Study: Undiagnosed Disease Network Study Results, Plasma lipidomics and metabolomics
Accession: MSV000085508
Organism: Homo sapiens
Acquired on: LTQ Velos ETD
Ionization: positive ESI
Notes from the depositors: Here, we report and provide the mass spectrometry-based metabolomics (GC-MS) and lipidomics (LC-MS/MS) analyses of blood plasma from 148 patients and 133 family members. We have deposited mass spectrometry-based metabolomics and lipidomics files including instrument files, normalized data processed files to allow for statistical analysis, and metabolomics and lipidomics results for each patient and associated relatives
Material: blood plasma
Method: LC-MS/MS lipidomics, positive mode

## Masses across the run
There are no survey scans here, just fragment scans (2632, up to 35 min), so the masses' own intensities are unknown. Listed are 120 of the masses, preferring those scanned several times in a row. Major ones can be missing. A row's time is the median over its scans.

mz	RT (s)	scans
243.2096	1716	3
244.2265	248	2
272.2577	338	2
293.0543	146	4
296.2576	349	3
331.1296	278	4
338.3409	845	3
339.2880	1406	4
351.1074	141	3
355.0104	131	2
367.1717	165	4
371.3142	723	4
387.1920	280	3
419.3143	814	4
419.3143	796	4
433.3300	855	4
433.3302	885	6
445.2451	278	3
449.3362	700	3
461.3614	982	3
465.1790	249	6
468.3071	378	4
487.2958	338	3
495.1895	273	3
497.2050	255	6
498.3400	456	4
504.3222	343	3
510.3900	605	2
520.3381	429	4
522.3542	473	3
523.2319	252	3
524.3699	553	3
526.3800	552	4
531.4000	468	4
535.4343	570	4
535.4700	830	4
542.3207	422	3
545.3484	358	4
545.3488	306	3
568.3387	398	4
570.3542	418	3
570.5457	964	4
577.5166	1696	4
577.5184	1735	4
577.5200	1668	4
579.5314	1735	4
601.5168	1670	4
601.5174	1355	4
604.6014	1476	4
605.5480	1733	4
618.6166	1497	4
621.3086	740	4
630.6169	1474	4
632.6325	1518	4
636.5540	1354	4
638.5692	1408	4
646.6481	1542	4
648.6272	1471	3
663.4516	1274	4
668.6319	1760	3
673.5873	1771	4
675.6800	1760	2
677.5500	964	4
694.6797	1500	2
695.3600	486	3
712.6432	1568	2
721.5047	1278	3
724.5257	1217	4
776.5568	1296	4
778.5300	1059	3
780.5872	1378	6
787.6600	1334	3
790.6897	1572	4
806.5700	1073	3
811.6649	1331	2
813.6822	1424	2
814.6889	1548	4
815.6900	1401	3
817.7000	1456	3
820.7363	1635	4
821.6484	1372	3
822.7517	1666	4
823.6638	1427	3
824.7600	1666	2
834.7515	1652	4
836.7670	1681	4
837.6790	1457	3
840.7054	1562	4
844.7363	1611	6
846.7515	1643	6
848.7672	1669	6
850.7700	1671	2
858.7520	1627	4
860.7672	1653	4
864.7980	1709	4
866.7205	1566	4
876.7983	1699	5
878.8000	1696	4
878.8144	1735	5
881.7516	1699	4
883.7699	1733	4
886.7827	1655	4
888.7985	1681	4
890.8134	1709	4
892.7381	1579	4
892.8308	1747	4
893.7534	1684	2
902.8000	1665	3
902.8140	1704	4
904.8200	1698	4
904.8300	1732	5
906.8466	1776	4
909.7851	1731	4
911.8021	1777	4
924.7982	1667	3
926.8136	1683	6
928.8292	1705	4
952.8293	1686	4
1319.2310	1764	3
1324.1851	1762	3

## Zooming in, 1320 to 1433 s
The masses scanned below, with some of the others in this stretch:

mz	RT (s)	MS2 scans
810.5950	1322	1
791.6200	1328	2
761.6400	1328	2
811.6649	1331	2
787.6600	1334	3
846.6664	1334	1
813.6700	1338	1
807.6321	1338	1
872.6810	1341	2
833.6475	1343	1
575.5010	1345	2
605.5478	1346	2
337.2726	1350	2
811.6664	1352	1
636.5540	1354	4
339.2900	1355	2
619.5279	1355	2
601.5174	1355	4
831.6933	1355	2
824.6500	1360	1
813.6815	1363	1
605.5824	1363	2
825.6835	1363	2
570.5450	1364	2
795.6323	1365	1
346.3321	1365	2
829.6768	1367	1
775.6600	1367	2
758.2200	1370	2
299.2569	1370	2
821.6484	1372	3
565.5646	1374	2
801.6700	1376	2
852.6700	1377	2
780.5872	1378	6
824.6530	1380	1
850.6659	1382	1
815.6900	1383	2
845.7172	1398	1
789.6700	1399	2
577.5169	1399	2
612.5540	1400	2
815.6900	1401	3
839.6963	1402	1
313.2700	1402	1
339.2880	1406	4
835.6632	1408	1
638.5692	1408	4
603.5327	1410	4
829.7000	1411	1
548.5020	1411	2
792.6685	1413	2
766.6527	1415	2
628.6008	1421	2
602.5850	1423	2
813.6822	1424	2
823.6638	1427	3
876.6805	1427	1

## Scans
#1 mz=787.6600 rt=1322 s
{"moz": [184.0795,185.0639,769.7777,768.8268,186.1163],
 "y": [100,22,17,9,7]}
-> Tentative composition C45H90N2O6P+. What was isolated is the M+2 isotope of that ion.

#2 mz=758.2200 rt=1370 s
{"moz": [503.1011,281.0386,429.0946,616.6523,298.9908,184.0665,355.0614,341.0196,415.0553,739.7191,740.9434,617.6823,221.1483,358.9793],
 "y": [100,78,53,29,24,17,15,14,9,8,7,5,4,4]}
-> Likely siloxane background ion. This scan alone may not settle the call.

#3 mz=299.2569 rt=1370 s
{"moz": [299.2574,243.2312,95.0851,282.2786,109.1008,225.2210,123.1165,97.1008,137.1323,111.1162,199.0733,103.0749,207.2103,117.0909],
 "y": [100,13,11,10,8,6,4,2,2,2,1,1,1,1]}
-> Tentatively the lipid MG 15:0 (C18H36O4, [M+H-H2O]+).
Peak assignments:
- 95.0851 = C7H11+
- 97.1008 = C7H13+
- 103.0749 = C5H11O2+
- 109.1008 = C8H13+
- 111.1162 = C8H15+
- 117.0909 = C6H13O2+
- 123.1165 = C9H15+
- 137.1323 = C10H17+
- 207.2103 = C15H27+
- 225.2210 = C15H29O+
- 243.2312 = C15H31O2+
- 299.2574 = C18H35O3+ (precursor)

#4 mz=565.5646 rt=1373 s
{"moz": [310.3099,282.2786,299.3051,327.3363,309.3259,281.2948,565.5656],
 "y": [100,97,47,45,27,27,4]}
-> Likely N-[2-(hexadecanoylamino)ethyl]octadecanamide, CCCCCCCCCCCCCCCCCC(=O)NCCNC(=O)CCCCCCCCCCCCCCC or a close isomer (C36H72N2O2, [M+H]+).
Peak assignments:
- 281.2948 = C18H37N2+
- 282.2786 = C18H36NO+
- 299.3051 = C18H39N2O+
- 309.3259 = C20H41N2+
- 310.3099 = C20H40NO+
- 327.3363 = C20H43N2O+
- 565.5656 = C36H73N2O2+ (precursor)

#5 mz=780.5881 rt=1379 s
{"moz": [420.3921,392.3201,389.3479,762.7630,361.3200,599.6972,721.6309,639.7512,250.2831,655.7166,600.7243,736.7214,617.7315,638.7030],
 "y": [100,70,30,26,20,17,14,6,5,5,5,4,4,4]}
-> Tentative composition C45H83NO7P+.

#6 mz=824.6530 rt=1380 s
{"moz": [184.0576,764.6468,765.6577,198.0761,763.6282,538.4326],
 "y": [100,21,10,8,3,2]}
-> Tentative composition C48H91NO7P+. This scan alone may not settle the call.

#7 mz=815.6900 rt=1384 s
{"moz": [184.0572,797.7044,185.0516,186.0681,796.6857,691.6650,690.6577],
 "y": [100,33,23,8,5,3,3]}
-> Tentative composition C47H94N2O6P+. What was isolated is the M+2 isotope of that ion.

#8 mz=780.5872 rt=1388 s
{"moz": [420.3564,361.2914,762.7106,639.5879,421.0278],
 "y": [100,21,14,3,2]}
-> Tentative composition C45H83NO7P+. This scan alone may not settle the call.

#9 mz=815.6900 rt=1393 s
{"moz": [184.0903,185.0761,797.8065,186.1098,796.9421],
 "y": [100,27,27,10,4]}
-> Tentative composition C47H94N2O6P+. What was isolated is the M+2 isotope of that ion.

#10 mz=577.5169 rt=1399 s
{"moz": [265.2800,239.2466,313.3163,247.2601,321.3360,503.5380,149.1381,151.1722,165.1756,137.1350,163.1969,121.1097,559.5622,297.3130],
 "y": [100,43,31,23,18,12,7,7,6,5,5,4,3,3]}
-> The ion is C37H69O4+. This scan alone may not settle the call.

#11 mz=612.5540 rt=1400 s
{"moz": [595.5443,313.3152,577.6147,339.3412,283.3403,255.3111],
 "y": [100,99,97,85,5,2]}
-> Tentative composition C37H74NO5+. This scan alone may not settle the call. Some main peaks are unassigned, so the spectrum may be mixed.

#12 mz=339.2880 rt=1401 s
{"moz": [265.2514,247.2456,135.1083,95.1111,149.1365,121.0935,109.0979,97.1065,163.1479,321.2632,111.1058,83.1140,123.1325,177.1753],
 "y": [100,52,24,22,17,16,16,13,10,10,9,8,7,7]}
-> C21H39O3+; most likely C21H38O3 as [M+H]+. No structure assigned.

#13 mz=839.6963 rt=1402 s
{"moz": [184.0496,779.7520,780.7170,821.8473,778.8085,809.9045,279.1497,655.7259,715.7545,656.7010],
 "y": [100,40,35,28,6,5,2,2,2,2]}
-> Tentative composition C49H96N2O6P+. This scan alone may not settle the call.

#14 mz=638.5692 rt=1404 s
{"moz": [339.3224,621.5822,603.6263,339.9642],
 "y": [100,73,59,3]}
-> Tentative composition C39H76NO5+. This scan alone may not settle the call. Some main peaks are unassigned, so the spectrum may be mixed.

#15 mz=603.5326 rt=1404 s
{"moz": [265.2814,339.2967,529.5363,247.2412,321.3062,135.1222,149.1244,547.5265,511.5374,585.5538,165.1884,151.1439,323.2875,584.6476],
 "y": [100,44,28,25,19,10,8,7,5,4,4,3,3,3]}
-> Tentative composition C39H71O4+.

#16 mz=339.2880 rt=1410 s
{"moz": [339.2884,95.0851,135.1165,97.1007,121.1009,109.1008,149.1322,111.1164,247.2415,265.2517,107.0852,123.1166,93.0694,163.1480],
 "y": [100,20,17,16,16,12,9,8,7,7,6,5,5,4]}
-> C21H39O3+; most likely C21H40O4 as [M+H-H2O]+. No structure assigned.
Peak assignments:
- 93.0694 = C7H9+
- 95.0851 = C7H11+
- 97.1007 = C7H13+
- 107.0852 = C8H11+
- 109.1008 = C8H13+
- 111.1164 = C8H15+
- 121.1009 = C9H13+
- 123.1166 = C9H15+
- 135.1165 = C10H15+
- 149.1322 = C11H17+
- 163.1480 = C12H19+
- 247.2415 = C18H31+
- 265.2517 = C18H33O+
- 339.2884 = C21H39O3+ (precursor)

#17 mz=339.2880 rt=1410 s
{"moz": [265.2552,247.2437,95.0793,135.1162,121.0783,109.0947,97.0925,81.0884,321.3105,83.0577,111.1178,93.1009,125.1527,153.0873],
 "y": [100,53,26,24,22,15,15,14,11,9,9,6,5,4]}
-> Tentative composition C21H39O3+.

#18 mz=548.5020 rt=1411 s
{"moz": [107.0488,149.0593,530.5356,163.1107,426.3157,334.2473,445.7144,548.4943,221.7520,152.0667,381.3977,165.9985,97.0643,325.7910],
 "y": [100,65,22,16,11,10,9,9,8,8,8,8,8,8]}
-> Likely Irganox 1076, CCCCCCCCCCCCCCCCCCOC(=O)CCc1cc(C(C)(C)C)c(O)c(C(C)(C)C)c1 or a close isomer (C35H62O3, [M+NH4]+). Likely class: Fatty Acyls. This scan alone may not settle the call.
Peak assignments:
- 97.0643 = C6H9O+
- 107.0488 = C7H7O+
- 149.0593 = C9H9O2+
- 163.1107 = C11H15O+

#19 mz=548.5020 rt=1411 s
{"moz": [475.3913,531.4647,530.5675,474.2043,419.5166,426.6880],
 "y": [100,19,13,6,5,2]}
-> The ion is C35H66NO3+. This scan alone may not settle the call. Some main peaks are unassigned, so the spectrum may be mixed.

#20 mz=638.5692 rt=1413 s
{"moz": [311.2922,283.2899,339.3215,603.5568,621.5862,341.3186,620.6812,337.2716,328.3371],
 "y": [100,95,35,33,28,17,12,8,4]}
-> The ion is C39H76NO5+. This scan alone may not settle the call.

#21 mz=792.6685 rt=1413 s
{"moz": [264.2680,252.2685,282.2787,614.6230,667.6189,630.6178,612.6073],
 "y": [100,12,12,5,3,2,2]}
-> Probably HexCer 42:2;O2, C48H91NO8, as [M+H-H2O]+.
Peak assignments:
- 252.2685 = C17H34N+
- 264.2680 = C18H34N+
- 282.2787 = C18H36NO+
- 614.6230 = C42H80NO+

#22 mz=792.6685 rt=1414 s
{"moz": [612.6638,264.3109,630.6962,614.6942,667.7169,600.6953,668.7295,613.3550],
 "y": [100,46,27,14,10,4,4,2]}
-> The ion is C48H90NO7+. This scan alone may not settle the call.

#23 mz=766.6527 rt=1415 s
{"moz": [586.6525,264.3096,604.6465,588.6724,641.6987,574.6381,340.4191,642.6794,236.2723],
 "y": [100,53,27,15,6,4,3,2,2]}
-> The ion is C46H88NO7+. This scan alone may not settle the call.

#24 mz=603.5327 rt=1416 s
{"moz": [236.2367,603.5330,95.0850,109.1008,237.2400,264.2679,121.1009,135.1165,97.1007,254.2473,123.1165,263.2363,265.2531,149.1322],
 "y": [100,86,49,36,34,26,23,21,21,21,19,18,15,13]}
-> The ion is C39H71O4+.
Peak assignments:
- 95.0850 = C7H11+
- 97.1007 = C7H13+
- 109.1008 = C8H13+
- 121.1009 = C9H13+
- 123.1165 = C9H15+
- 135.1165 = C10H15+
- 149.1322 = C11H17+
- 263.2363 = C18H31O+
- 265.2531 = C18H33O+
- 603.5330 = C39H71O4+ (precursor)

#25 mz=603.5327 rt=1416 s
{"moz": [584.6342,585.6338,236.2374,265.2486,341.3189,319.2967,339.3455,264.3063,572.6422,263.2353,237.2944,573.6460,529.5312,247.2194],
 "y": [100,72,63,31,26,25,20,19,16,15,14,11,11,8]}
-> Tentative composition C39H71O4+. Some main peaks are unassigned, so the spectrum may be mixed.

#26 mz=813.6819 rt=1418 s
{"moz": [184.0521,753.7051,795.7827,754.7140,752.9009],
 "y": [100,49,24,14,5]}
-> Tentative composition C47H94N2O6P+.

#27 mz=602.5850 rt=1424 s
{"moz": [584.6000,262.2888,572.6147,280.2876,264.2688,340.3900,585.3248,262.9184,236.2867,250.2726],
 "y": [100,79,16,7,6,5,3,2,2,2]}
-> The ion is C40H76NO2+. This scan alone may not settle the call. Some main peaks are unassigned, so the spectrum may be mixed.

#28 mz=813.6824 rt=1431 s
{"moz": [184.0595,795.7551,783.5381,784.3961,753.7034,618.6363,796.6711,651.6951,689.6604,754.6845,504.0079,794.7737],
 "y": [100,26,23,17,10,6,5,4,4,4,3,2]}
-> Tentative composition C47H94N2O6P+. This scan alone may not settle the call.

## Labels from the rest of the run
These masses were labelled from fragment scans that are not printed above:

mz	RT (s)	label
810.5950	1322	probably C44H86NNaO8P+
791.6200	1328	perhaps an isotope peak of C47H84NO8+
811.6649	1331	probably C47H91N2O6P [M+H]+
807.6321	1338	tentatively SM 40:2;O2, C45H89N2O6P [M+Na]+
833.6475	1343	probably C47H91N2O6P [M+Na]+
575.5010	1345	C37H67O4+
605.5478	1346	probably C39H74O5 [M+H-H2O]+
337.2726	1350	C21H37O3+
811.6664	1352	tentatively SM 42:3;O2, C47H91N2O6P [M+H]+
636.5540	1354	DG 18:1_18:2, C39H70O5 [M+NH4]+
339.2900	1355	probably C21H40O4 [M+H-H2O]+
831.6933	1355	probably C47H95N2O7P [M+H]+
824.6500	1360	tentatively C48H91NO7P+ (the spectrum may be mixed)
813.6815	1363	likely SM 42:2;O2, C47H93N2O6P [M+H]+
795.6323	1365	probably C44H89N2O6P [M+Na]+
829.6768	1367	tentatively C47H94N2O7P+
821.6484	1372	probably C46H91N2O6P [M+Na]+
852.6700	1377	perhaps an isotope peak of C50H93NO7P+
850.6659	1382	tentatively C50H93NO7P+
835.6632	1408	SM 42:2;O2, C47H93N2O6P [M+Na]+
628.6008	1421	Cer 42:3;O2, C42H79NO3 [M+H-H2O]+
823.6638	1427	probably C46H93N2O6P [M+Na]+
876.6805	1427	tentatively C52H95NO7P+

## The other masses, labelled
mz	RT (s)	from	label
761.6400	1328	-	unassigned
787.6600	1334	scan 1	perhaps an isotope peak of C45H90N2O6P+
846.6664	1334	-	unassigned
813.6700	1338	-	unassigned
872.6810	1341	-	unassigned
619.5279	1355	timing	probably [M+H]+ of the molecule that gives 636.5540 (DG 18:1_18:2)
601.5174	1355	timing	probably [M+H-H2O]+ of the molecule that gives 636.5540 (DG 18:1_18:2)
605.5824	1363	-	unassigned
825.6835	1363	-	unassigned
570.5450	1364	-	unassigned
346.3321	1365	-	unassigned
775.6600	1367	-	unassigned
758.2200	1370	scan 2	probably a siloxane background ion
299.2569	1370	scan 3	tentatively MG 15:0, C18H36O4 [M+H-H2O]+
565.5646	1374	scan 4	likely N-[2-(hexadecanoylamino)ethyl]octadecanamide or an isomer, C36H72N2O2 [M+H]+, usually a lab contaminant
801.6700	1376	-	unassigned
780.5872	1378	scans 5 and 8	tentatively C45H83NO7P+
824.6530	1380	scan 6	tentatively C48H91NO7P+
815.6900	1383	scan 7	perhaps an isotope peak of C47H94N2O6P+
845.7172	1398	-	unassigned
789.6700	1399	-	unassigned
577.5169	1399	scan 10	probably C37H69O4+
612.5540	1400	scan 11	tentatively C37H74NO5+ (the spectrum may be mixed)
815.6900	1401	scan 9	perhaps an isotope peak of C47H94N2O6P+
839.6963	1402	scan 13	tentatively C49H96N2O6P+
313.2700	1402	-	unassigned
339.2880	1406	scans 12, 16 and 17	probably C21H38O3 [M+H]+
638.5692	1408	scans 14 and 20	tentatively C39H76NO5+ (the spectrum may be mixed)
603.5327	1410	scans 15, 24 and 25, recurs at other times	tentatively C39H71O4+ (perhaps background, or a peak's tail)
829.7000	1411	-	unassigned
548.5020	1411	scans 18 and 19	likely Irganox 1076 or an isomer, C35H62O3 [M+NH4]+, usually a lab contaminant
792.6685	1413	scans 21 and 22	likely HexCer 42:2;O2, C48H91NO8 [M+H-H2O]+
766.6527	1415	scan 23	probably C46H88NO7+
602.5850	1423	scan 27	probably C40H76NO2+ (the spectrum may be mixed)
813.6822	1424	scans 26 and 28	tentatively C47H94N2O6P+

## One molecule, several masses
- At 1354 s, 3 masses probably come from one molecule, DG 18:1_18:2 (C39H70O5): 636.5540 [M+NH4]+, 619.5279 [M+H]+ and 601.5174 [M+H-H2O]+.